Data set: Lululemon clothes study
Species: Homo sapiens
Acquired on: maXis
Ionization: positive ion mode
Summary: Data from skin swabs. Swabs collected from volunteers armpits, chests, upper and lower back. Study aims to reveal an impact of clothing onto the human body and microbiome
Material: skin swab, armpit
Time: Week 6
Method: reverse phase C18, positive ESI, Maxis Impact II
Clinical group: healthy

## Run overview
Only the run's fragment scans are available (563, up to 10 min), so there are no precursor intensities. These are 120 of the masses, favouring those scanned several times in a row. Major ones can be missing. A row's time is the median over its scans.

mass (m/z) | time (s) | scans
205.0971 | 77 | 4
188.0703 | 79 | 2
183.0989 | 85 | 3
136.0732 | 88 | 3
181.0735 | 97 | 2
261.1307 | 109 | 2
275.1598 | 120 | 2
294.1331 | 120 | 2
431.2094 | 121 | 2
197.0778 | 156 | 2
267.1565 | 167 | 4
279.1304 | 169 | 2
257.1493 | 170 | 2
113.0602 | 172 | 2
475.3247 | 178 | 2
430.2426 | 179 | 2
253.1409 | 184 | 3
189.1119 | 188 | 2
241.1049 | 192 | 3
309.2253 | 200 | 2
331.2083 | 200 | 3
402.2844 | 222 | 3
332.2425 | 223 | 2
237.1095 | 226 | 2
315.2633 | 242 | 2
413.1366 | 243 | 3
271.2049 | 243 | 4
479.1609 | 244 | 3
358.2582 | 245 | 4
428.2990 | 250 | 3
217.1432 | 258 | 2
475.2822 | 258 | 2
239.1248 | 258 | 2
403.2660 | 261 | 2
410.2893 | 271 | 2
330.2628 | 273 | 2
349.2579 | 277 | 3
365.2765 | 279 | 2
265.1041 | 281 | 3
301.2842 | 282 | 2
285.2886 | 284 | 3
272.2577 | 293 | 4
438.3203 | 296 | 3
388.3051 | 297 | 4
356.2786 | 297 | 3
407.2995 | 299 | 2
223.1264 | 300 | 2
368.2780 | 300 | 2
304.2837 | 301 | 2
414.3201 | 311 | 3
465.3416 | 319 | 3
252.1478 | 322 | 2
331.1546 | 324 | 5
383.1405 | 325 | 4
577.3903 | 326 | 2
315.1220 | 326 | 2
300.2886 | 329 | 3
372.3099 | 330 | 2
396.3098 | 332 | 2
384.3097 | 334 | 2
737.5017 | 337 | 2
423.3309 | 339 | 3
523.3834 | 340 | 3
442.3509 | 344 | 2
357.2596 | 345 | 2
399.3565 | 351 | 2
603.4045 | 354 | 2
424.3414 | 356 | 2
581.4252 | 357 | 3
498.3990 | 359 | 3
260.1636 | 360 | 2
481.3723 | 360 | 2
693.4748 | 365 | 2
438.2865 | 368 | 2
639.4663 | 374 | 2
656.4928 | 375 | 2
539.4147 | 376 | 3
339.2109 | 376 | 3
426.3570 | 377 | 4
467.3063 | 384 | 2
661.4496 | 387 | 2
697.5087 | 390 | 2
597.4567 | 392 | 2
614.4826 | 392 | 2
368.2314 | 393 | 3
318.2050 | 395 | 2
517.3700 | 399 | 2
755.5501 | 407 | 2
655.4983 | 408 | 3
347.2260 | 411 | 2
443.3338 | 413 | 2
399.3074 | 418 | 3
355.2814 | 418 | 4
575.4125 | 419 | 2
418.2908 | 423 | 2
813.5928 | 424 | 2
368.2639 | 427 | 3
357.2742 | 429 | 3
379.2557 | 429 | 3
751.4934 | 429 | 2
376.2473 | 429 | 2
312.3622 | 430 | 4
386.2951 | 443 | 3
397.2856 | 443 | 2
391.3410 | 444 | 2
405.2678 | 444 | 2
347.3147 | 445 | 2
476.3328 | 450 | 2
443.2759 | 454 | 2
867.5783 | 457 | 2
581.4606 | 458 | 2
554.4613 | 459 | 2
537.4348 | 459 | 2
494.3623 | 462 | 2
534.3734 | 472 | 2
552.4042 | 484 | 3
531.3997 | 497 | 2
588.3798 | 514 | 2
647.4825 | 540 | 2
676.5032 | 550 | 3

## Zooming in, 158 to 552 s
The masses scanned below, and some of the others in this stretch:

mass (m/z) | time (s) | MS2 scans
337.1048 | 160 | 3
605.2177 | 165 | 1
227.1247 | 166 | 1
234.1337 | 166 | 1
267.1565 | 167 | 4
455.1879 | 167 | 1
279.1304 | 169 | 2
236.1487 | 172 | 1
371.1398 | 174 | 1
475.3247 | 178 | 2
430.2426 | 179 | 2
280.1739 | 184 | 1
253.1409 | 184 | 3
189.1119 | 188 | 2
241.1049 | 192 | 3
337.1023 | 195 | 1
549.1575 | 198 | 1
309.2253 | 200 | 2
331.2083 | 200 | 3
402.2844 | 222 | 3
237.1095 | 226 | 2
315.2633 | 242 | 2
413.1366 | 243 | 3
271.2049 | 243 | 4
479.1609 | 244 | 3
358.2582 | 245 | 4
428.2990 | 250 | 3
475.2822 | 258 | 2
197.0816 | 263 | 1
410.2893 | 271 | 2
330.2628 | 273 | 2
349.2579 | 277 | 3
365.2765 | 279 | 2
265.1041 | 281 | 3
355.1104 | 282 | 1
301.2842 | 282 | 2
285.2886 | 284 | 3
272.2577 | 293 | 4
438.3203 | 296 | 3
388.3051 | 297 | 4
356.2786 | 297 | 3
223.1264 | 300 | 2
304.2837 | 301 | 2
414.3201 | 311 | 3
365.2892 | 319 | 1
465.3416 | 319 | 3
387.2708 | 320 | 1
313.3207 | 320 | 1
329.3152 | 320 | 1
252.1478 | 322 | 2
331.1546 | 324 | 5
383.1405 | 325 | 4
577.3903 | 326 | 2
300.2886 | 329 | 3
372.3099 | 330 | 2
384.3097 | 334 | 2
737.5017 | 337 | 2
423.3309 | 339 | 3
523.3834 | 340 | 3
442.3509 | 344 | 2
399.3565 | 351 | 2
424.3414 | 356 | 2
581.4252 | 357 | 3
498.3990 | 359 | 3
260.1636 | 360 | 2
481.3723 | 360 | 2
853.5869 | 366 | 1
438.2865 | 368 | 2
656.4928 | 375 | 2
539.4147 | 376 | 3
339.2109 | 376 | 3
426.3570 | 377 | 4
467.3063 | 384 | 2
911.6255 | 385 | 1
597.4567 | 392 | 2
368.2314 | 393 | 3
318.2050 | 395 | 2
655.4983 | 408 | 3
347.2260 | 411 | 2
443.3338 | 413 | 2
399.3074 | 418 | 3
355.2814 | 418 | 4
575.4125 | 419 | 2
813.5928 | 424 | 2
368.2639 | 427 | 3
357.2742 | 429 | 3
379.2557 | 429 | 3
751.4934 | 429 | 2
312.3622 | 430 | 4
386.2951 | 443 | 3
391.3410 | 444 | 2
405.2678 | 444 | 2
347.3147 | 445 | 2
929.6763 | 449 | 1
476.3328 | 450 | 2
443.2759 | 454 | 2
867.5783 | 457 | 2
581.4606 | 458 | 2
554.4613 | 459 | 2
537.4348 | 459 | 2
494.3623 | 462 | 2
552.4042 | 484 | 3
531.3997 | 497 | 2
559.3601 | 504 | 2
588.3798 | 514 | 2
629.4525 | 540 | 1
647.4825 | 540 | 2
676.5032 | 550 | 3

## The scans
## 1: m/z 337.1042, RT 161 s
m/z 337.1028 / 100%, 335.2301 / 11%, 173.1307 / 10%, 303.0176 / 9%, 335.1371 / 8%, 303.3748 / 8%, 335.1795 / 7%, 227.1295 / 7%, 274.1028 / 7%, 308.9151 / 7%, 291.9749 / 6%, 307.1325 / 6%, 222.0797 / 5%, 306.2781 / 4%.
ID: Best ion formula, uncertain: C18H18NaO5+. Another ion of the same compound would help confirm this.

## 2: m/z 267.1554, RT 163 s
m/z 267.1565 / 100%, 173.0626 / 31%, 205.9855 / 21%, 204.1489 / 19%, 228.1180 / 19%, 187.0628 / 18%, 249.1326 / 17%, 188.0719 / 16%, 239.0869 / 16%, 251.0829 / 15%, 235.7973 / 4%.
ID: Best ion formula, uncertain: C15H23O4+. A better scan would help confirm this.

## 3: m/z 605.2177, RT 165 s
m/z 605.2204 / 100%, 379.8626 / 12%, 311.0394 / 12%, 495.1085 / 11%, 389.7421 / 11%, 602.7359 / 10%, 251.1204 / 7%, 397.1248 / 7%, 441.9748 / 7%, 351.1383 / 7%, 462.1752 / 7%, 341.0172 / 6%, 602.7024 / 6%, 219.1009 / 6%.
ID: Best ion formula, uncertain: C28H38NaO13+. A better scan would help confirm this.

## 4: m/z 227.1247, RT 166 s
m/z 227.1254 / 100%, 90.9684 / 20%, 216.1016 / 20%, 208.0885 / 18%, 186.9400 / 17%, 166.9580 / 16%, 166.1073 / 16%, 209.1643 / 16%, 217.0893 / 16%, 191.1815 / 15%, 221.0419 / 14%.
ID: Best ion formula, uncertain: C10H20NaO4+. Another ion of the same compound would help confirm this. Some main peaks are unassigned, so the spectrum may be mixed.

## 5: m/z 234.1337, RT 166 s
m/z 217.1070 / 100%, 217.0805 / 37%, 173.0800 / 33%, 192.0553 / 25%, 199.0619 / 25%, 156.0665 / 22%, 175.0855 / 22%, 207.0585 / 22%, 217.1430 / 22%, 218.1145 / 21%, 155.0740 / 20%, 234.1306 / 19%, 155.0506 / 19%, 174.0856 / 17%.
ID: Composition C10H20NO5+; not identified further. A better scan would help confirm this.

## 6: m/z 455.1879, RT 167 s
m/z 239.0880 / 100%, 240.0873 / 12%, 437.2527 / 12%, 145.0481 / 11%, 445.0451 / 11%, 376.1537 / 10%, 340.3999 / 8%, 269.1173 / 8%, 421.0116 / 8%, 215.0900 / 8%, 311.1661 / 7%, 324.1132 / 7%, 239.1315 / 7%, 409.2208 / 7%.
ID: Best ion formula, uncertain: C20H32NaO10+. Another ion of the same compound would help confirm this.
Peaks: 269.1173 C17H17O3+

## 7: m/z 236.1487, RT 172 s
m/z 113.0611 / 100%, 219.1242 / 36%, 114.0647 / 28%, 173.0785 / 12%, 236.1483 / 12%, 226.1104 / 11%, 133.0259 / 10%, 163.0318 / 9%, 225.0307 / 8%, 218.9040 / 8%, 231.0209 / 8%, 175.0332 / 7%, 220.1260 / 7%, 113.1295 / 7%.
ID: Composition C10H22NO5+; not identified further. A better scan would help confirm this.
Peaks: 113.0611 C6H9O2+; 219.1242 C10H19O5+ loss of NH3; 236.1483 precursor

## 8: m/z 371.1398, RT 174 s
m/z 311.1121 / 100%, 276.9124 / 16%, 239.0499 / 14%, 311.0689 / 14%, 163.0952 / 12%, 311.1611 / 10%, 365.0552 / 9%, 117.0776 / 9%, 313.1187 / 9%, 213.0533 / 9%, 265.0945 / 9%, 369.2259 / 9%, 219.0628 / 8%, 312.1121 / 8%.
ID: Formula candidates: C20H20FN2O4+ 0.11. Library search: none.

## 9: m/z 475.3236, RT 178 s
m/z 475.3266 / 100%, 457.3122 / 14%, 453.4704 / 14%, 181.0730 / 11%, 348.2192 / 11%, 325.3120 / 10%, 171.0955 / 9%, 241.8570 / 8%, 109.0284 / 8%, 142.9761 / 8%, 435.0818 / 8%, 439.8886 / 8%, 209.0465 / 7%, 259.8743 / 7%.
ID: Best ion formula, uncertain: C24H44N4NaO4+. Another ion of the same compound would help confirm this.

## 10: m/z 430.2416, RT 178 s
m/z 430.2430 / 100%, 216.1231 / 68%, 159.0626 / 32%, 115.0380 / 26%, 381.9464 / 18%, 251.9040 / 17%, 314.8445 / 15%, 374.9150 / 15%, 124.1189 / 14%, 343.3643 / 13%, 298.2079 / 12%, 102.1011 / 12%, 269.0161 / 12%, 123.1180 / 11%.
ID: Composition C21H36NO8+; not identified further. A better scan would help confirm this.

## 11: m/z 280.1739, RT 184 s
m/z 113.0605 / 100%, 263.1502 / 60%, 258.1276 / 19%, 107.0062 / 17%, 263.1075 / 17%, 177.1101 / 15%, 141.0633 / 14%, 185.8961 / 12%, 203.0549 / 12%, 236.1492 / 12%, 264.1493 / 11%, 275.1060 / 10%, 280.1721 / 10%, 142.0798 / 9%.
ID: Best ion formula, uncertain: C12H26NO6+. A better scan would help confirm this.
Peaks: 113.0605 C6H9O2+; 236.1492 C10H22NO5+ loss of C2H4O; 263.1502 C12H23O6+ loss of NH3

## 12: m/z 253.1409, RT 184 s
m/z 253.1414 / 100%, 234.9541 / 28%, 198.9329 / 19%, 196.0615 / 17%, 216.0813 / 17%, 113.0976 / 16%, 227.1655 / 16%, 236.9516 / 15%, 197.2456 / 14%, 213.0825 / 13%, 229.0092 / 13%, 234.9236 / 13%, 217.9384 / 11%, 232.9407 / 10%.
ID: Best ion formula, uncertain: C12H22NaO4+. A better scan would help confirm this. Some main peaks are unassigned, so the spectrum may be mixed.

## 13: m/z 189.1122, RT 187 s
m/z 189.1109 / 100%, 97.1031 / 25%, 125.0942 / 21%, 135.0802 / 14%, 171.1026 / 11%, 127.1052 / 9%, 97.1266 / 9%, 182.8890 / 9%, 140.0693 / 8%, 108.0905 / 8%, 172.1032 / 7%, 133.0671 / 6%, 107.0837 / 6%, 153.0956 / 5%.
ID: Likely formula C9H16O4 ([M+H]+, ion C9H17O4+).

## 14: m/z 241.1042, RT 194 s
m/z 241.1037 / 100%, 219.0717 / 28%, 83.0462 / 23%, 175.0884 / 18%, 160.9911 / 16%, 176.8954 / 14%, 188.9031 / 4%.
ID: Best ion formula, uncertain: C10H18NaO5+. Another ion of the same compound would help confirm this.

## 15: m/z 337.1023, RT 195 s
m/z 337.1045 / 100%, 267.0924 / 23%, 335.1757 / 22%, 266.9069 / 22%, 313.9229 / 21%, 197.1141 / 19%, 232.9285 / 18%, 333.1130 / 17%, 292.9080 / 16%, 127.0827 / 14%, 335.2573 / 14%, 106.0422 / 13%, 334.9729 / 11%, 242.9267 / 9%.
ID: Best ion formula, uncertain: C18H18NaO5+. Another ion of the same compound would help confirm this. Some main peaks are unassigned, so the spectrum may be mixed.

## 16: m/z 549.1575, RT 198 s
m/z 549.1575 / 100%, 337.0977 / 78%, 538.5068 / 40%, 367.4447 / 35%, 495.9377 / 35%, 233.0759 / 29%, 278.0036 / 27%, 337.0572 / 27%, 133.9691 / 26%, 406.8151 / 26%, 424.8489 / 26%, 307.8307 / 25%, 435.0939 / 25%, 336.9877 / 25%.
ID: Best ion formula, uncertain: C24H30NaO13+. Another ion of the same compound would help confirm this. Some main peaks are unassigned, so the spectrum may be mixed.

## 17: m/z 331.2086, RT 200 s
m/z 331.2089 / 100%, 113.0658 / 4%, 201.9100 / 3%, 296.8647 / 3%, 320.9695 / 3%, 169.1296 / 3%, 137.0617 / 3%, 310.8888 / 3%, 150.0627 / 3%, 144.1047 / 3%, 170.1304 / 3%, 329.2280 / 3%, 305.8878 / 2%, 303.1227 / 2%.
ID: Composition C15H32NaO6+; not identified further. Another ion of the same compound would help confirm this.

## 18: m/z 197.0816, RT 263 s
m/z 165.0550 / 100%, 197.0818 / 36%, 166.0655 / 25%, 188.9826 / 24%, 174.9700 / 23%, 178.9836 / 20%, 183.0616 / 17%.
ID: Tentatively Methyl beta-orcinolcarboxylate, COC(=O)c1c(C)cc(O)c(C)c1O or a related isomer (C10H12O4, [M+H]+).

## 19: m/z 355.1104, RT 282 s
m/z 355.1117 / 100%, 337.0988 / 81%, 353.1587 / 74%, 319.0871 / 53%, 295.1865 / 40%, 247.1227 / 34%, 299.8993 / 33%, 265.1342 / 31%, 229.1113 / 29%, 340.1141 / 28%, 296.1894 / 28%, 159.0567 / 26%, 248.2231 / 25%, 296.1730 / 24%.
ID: Neutral losses: H2O to 337.0988, 2 H2O to 319.0871. Formula: undetermined. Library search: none.

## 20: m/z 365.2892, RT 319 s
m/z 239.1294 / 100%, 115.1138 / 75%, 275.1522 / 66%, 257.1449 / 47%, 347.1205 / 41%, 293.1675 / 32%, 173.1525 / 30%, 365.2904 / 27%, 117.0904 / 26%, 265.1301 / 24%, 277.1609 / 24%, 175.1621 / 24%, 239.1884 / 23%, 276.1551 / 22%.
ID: Best ion formula, uncertain: C19H41O6+. A better scan would help confirm this. Some main peaks are unassigned, so the spectrum may be mixed.

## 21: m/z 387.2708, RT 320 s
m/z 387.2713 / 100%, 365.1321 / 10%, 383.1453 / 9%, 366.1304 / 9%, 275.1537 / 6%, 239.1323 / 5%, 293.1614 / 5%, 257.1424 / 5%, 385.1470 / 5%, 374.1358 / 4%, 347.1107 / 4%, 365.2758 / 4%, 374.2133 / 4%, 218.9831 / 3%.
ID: Best ion formula, uncertain: C19H40NaO6+. Another ion of the same compound would help confirm this.

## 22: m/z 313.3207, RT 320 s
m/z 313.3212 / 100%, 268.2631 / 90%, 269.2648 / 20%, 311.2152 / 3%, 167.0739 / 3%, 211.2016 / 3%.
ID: Likely formula C19H40N2O ([M+H]+, ion C19H41N2O+). A better scan would help confirm this.
Peaks: 268.2631 C17H34NO+ loss of C2H7N; 313.3212 precursor

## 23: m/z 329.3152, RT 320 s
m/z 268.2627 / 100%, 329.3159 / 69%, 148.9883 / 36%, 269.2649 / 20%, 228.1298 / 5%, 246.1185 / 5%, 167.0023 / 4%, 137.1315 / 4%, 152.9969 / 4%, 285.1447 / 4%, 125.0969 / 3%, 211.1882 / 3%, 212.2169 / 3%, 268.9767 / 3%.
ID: Likely formula C19H40N2O2 ([M+H]+, ion C19H41N2O2+). A better scan would help confirm this.
Peaks: 137.1315 C10H17+; 268.2627 C17H34NO+ loss of C2H7NO; 329.3159 precursor
Candidates for C19H40N2O2 [M+H]+, with the chance of each: N,N-dimethyl-3-(tetradecanoylamino)propan-1-amine oxide, CCCCCCCCCCCCCC(=O)NCCC[N+](C)(C)[O-] 0.33; 6-(2-hydroxyethylamino)-N-undecylhexanamide, CCCCCCCCCCCNC(=O)CCCCCNCCO 0.03; something else 0.64

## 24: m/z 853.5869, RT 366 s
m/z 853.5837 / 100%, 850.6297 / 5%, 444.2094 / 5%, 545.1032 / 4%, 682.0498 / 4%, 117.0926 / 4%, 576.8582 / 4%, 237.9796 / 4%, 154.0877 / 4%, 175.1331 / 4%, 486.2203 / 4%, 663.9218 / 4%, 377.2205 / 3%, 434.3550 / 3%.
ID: Best ion formula, uncertain: C42H86NaO15+. Another ion of the same compound would help confirm this.

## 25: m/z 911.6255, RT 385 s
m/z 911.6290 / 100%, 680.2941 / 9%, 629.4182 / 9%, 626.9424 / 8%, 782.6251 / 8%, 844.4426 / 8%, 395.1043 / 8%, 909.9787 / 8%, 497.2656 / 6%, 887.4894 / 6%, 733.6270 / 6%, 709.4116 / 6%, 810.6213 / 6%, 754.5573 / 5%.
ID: Composition C45H92NaO16+; not identified further. Another ion of the same compound would help confirm this.

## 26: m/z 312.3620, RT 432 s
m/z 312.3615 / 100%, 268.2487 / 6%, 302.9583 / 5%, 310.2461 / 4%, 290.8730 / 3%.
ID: Best ion formula, uncertain: C21H46N+. A better scan would help confirm this.

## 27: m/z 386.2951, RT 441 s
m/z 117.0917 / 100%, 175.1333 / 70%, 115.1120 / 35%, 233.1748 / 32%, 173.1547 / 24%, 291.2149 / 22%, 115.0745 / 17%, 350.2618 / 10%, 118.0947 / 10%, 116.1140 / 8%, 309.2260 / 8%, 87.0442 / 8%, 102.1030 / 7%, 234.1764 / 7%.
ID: By mass alone: 102.1030 C4H12N3+, 87.0442 C4H7O2+. Formula: undetermined. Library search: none.

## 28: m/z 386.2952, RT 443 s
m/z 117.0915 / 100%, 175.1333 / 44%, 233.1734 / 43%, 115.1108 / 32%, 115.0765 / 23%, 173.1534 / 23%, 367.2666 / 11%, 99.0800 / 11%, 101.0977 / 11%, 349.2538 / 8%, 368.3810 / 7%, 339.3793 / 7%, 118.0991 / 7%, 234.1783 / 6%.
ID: By mass alone: 118.0991 C4H12N3O+, 101.0977 C6H13O+. Formula: undetermined. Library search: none.

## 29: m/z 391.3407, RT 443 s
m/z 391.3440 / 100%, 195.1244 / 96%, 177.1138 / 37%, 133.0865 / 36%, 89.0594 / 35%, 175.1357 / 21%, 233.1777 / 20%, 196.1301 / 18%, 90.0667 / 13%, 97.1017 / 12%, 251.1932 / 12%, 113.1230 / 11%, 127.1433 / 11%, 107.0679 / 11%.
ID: Best ion formula, uncertain: C22H47O5+.
Peaks: 97.1017 C7H13+; 195.1244 C8H19O5+ loss of C14H28; 391.3440 precursor
Candidates for C22H46O5 [M+H]+, with the chance of each: 2-[2-[2-(2-tetradecoxyethoxy)ethoxy]ethoxy]ethanol, CCCCCCCCCCCCCCOCCOCCOCCOCCO 0.39; 2-[2-[2-(2-tetradecan-7-yloxyethoxy)ethoxy]ethoxy]ethanol, CCCCCCCC(CCCCCC)OCCOCCOCCOCCO 0.03; something else 0.58

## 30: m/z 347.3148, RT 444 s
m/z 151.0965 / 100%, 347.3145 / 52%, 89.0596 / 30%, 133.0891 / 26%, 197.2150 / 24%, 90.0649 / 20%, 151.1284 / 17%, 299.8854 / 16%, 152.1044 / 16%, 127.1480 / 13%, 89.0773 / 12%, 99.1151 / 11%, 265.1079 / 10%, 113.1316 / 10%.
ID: Tentatively 2-[2-(2-tetradecoxyethoxy)ethoxy]ethanol, CCCCCCCCCCCCCCOCCOCCOCCO or a related isomer (C20H42O4, [M+H]+). A better scan would help confirm this.
Peaks: 99.1151 C7H15+; 113.1316 C8H17+; 127.1480 C9H19+; 151.0965 C6H15O4+ loss of C14H28; 347.3145 precursor

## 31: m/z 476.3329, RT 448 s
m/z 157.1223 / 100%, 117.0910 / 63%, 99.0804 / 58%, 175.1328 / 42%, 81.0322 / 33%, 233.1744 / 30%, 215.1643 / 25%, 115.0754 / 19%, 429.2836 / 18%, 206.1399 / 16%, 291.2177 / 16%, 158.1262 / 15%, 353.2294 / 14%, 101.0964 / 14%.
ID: Formula candidates: C23H46N3O7+ 0.08. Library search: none.

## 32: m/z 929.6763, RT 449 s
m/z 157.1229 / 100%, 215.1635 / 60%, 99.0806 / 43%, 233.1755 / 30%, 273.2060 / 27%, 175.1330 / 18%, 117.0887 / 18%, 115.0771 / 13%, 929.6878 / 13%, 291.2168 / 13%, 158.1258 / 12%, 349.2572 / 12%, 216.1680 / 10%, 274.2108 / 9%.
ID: Best ion formula, uncertain: C48H97O16+.
Peaks: 99.0806 C6H11O+; 115.0771 C6H11O2+; 157.1229 C9H17O2+; 175.1330 C9H19O3+; 215.1635 C12H23O3+; 233.1755 C12H25O4+; 273.2060 C15H29O4+; 291.2168 C15H31O5+; 349.2572 C18H37O6+; 929.6878 precursor

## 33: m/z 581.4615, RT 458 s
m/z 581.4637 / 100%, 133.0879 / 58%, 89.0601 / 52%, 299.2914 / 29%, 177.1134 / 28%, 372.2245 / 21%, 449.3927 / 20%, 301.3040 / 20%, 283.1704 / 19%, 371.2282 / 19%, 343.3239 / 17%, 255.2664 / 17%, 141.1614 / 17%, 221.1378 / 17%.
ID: Best ion formula, uncertain: C31H65O9+.

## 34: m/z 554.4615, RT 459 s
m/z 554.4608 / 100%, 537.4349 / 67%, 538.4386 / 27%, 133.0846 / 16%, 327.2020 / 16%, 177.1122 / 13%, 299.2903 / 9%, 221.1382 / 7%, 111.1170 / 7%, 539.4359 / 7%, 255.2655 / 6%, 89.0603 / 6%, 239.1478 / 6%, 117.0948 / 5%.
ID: Tentatively CCCCCCCCCCCCCCCOCCOCCOCCOCCOCCOCCOCCO or a related isomer (C29H60O8, [M+NH4]+).
Peaks: 111.1170 C8H15+; 239.1478 C10H23O6+; 255.2655 C17H35O+; 327.2020 C14H31O8+; 537.4349 C29H61O8+ loss of NH3; 554.4608 precursor

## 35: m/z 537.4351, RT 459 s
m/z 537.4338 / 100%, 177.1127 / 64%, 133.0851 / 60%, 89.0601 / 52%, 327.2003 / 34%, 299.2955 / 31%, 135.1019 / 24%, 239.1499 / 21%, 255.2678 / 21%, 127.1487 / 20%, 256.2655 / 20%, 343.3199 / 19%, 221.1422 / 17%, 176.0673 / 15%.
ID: Comes out with scan 34, and together they fit one molecule, C29H60O8, as [M+NH4]+ there and [M+H]+ here. So this ion is probably C29H61O8+.
Peaks: 127.1487 C9H19+; 135.1019 C6H15O3+; 239.1499 C10H23O6+; 255.2678 C17H35O+; 299.2955 C19H39O2+; 327.2003 C14H31O8+; 343.3199 C21H43O3+ loss of C8H18O5; 537.4338 precursor
Candidates for C29H60O8 [M+H]+, with the chance of each: CCCCCCCCCCCCCCCOCCOCCOCCOCCOCCOCCOCCO 0.13; something else 0.87

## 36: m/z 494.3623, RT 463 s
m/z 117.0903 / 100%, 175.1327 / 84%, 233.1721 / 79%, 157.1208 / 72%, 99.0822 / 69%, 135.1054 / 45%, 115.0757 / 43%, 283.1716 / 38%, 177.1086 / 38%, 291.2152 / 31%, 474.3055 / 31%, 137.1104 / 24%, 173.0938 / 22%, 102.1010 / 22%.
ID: By mass alone: 102.1010 C4H12N3+, 99.0822 C6H11O+. Formula: undetermined. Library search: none.

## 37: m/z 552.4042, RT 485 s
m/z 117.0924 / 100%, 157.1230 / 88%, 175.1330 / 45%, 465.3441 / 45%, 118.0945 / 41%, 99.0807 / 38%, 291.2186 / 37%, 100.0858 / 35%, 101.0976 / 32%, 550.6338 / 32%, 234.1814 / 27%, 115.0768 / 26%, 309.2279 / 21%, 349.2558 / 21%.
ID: Best ion formula, uncertain: C35H54NO4+. Another ion of the same compound would help confirm this.
Peaks: 99.0807 C6H11O+; 101.0976 C6H13O+; 115.0768 C6H11O2+; 117.0924 C6H13O2+; 157.1230 C9H17O2+; 175.1330 C9H19O3+; 349.2558 C25H33O+

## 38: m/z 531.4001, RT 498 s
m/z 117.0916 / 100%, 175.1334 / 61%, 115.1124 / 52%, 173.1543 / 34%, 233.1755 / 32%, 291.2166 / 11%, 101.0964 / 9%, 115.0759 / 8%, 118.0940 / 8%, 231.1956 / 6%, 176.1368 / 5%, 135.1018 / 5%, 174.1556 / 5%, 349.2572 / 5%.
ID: Formula candidates: C33H55O5+ 0.17. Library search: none.

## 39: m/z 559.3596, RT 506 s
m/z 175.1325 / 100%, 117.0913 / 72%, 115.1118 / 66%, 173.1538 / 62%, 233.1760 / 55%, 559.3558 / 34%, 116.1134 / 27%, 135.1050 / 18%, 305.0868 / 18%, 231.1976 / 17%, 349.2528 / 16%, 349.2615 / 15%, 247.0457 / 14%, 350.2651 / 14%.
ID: Best ion formula, uncertain: C26H56O10P+.
Peaks: 115.1118 C7H15O+; 117.0913 C6H13O2+; 173.1538 C10H21O2+; 175.1325 C9H19O3+; 231.1976 C13H27O3+; 233.1760 C12H25O4+; 349.2528 C18H38O4P+; 349.2615 C18H37O6+; 559.3558 precursor
Candidates for C26H55O10P [M+H]+, with the chance of each: CCCCOCC(C)OCC(C)OCC(C)OP(=O)(O)OC(C)COC(C)COC(C)COCCCC 0.38; something else 0.62

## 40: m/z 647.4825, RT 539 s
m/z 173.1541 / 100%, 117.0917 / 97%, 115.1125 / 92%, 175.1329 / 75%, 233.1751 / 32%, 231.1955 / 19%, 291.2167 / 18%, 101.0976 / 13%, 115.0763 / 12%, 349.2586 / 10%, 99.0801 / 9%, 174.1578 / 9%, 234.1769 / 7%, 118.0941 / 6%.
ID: Formula candidates: C34H67N2O9+ 0.10. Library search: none.

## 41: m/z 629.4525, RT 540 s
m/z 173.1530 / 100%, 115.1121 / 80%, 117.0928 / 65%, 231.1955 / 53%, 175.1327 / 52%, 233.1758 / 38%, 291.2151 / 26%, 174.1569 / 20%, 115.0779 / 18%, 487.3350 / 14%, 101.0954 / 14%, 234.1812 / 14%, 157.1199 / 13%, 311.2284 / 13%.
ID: By mass alone: 117.0928 C6H13O2+. Formula: undetermined. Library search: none.

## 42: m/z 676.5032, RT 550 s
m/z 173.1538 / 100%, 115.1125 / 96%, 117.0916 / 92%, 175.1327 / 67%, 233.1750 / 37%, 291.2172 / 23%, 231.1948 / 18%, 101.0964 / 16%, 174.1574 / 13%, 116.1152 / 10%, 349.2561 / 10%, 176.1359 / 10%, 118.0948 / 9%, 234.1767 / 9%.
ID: Formula: undetermined. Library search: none.

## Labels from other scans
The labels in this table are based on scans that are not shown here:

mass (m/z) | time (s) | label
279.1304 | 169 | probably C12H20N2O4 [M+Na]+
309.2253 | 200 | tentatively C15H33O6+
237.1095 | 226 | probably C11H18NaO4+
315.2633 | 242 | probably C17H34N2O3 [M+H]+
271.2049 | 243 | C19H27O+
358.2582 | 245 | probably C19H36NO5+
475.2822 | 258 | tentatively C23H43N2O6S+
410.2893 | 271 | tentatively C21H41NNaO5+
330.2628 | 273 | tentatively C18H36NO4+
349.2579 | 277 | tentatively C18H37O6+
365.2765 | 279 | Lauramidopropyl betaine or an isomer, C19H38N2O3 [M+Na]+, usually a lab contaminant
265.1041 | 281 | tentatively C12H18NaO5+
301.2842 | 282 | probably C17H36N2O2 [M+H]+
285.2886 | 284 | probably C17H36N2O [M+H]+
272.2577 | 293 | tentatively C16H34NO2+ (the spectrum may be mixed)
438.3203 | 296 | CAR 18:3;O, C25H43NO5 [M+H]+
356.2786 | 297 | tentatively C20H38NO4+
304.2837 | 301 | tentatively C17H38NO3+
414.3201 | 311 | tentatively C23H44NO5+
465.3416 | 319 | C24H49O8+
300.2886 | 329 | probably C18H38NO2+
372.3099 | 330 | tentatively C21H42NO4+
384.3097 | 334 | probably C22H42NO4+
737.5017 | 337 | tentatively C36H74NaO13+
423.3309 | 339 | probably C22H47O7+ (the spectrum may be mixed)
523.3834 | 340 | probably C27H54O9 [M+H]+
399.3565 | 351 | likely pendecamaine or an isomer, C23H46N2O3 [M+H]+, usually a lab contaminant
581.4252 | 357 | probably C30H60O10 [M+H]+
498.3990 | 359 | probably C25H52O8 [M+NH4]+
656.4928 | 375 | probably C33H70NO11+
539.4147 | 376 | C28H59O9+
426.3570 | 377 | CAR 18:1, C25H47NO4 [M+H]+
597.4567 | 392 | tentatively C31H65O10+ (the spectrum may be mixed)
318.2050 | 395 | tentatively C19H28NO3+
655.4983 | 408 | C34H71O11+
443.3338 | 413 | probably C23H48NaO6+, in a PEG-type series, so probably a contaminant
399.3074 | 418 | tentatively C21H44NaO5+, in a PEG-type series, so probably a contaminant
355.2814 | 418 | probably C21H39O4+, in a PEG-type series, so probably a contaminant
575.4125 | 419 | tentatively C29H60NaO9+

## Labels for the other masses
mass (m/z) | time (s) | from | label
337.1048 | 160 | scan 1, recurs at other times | tentatively C18H18NaO5+ (perhaps background, or a peak's tail)
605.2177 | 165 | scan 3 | tentatively C28H38NaO13+
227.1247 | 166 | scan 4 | tentatively C10H20NaO4+ (the spectrum may be mixed)
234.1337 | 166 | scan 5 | probably C10H20NO5+
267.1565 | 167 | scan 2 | tentatively C15H23O4+
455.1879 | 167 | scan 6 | tentatively C20H32NaO10+
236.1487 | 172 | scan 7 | probably C10H22NO5+
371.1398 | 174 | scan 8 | unassigned
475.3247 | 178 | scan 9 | tentatively C24H44N4NaO4+
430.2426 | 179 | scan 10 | probably C21H36NO8+
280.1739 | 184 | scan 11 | tentatively C12H26NO6+
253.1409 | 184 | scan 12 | tentatively C12H22NaO4+ (the spectrum may be mixed)
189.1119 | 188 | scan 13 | probably C9H16O4 [M+H]+
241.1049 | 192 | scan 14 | tentatively C10H18NaO5+
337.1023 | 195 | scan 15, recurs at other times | tentatively C18H18NaO5+ (the spectrum may be mixed) (perhaps background, or a peak's tail)
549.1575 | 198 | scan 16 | tentatively C24H30NaO13+ (the spectrum may be mixed)
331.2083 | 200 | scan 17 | probably C15H32NaO6+
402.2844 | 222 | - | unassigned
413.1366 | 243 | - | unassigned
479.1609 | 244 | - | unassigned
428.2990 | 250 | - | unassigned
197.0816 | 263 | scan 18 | tentatively Methyl beta-orcinolcarboxylate or an isomer, C10H12O4 [M+H]+
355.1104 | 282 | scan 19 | unassigned
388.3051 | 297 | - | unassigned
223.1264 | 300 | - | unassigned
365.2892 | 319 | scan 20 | tentatively C19H41O6+ (the spectrum may be mixed)
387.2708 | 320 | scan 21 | tentatively C19H40NaO6+
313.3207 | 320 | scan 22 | probably C19H40N2O [M+H]+
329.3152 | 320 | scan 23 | probably C19H40N2O2 [M+H]+
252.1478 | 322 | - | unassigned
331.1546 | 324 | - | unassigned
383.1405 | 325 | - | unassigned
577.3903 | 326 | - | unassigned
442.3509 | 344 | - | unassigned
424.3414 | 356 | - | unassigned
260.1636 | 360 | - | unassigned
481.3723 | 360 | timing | probably [M+H]+ of the molecule that gives 498.3990 (C25H52O8)
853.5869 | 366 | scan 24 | tentatively C42H86NaO15+
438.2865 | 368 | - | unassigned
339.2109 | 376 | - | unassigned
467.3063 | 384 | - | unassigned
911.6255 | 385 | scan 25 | probably C45H92NaO16+
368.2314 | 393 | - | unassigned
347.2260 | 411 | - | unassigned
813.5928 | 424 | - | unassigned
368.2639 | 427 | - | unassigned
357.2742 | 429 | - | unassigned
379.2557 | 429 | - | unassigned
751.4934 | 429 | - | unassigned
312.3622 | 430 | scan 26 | tentatively C21H46N+
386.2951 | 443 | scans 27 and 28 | unassigned
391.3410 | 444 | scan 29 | tentatively C22H47O5+
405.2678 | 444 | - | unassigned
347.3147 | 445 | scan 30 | tentatively 2-[2-(2-tetradecoxyethoxy)ethoxy]ethanol or an isomer, C20H42O4 [M+H]+, usually a lab contaminant
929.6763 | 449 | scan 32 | tentatively C48H97O16+
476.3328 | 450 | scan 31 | unassigned
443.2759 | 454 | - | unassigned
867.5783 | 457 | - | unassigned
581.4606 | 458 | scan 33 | tentatively C31H65O9+
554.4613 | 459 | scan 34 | tentatively CCCCCCCCCCCCCCCOCCOCCOCCOCCOCCOCCOCCO or an isomer, C29H60O8 [M+NH4]+, usually a lab contaminant
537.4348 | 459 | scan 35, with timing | probably [M+H]+ of the molecule that gives 554.4613 (tentatively CCCCCCCCCCCCCCCOCCOCCOCCOCCOCCOCCOCCO or an isomer), usually a lab contaminant
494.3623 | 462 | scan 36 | unassigned
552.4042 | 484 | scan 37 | tentatively C35H54NO4+
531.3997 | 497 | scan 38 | unassigned
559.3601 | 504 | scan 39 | tentatively C26H56O10P+
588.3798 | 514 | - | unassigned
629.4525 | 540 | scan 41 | unassigned
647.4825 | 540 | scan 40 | unassigned
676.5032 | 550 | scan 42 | unassigned

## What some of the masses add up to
- At 359 s, 2 masses probably come from one molecule, C25H52O8: 498.3990 [M+NH4]+ and 481.3723 [M+H]+.
- At 459 s, 2 masses probably come from one molecule, tentatively CCCCCCCCCCCCCCCOCCOCCOCCOCCOCCOCCOCCO or an isomer (C29H60O8), usually a lab contaminant: 554.4613 [M+NH4]+ and 537.4348 [M+H]+.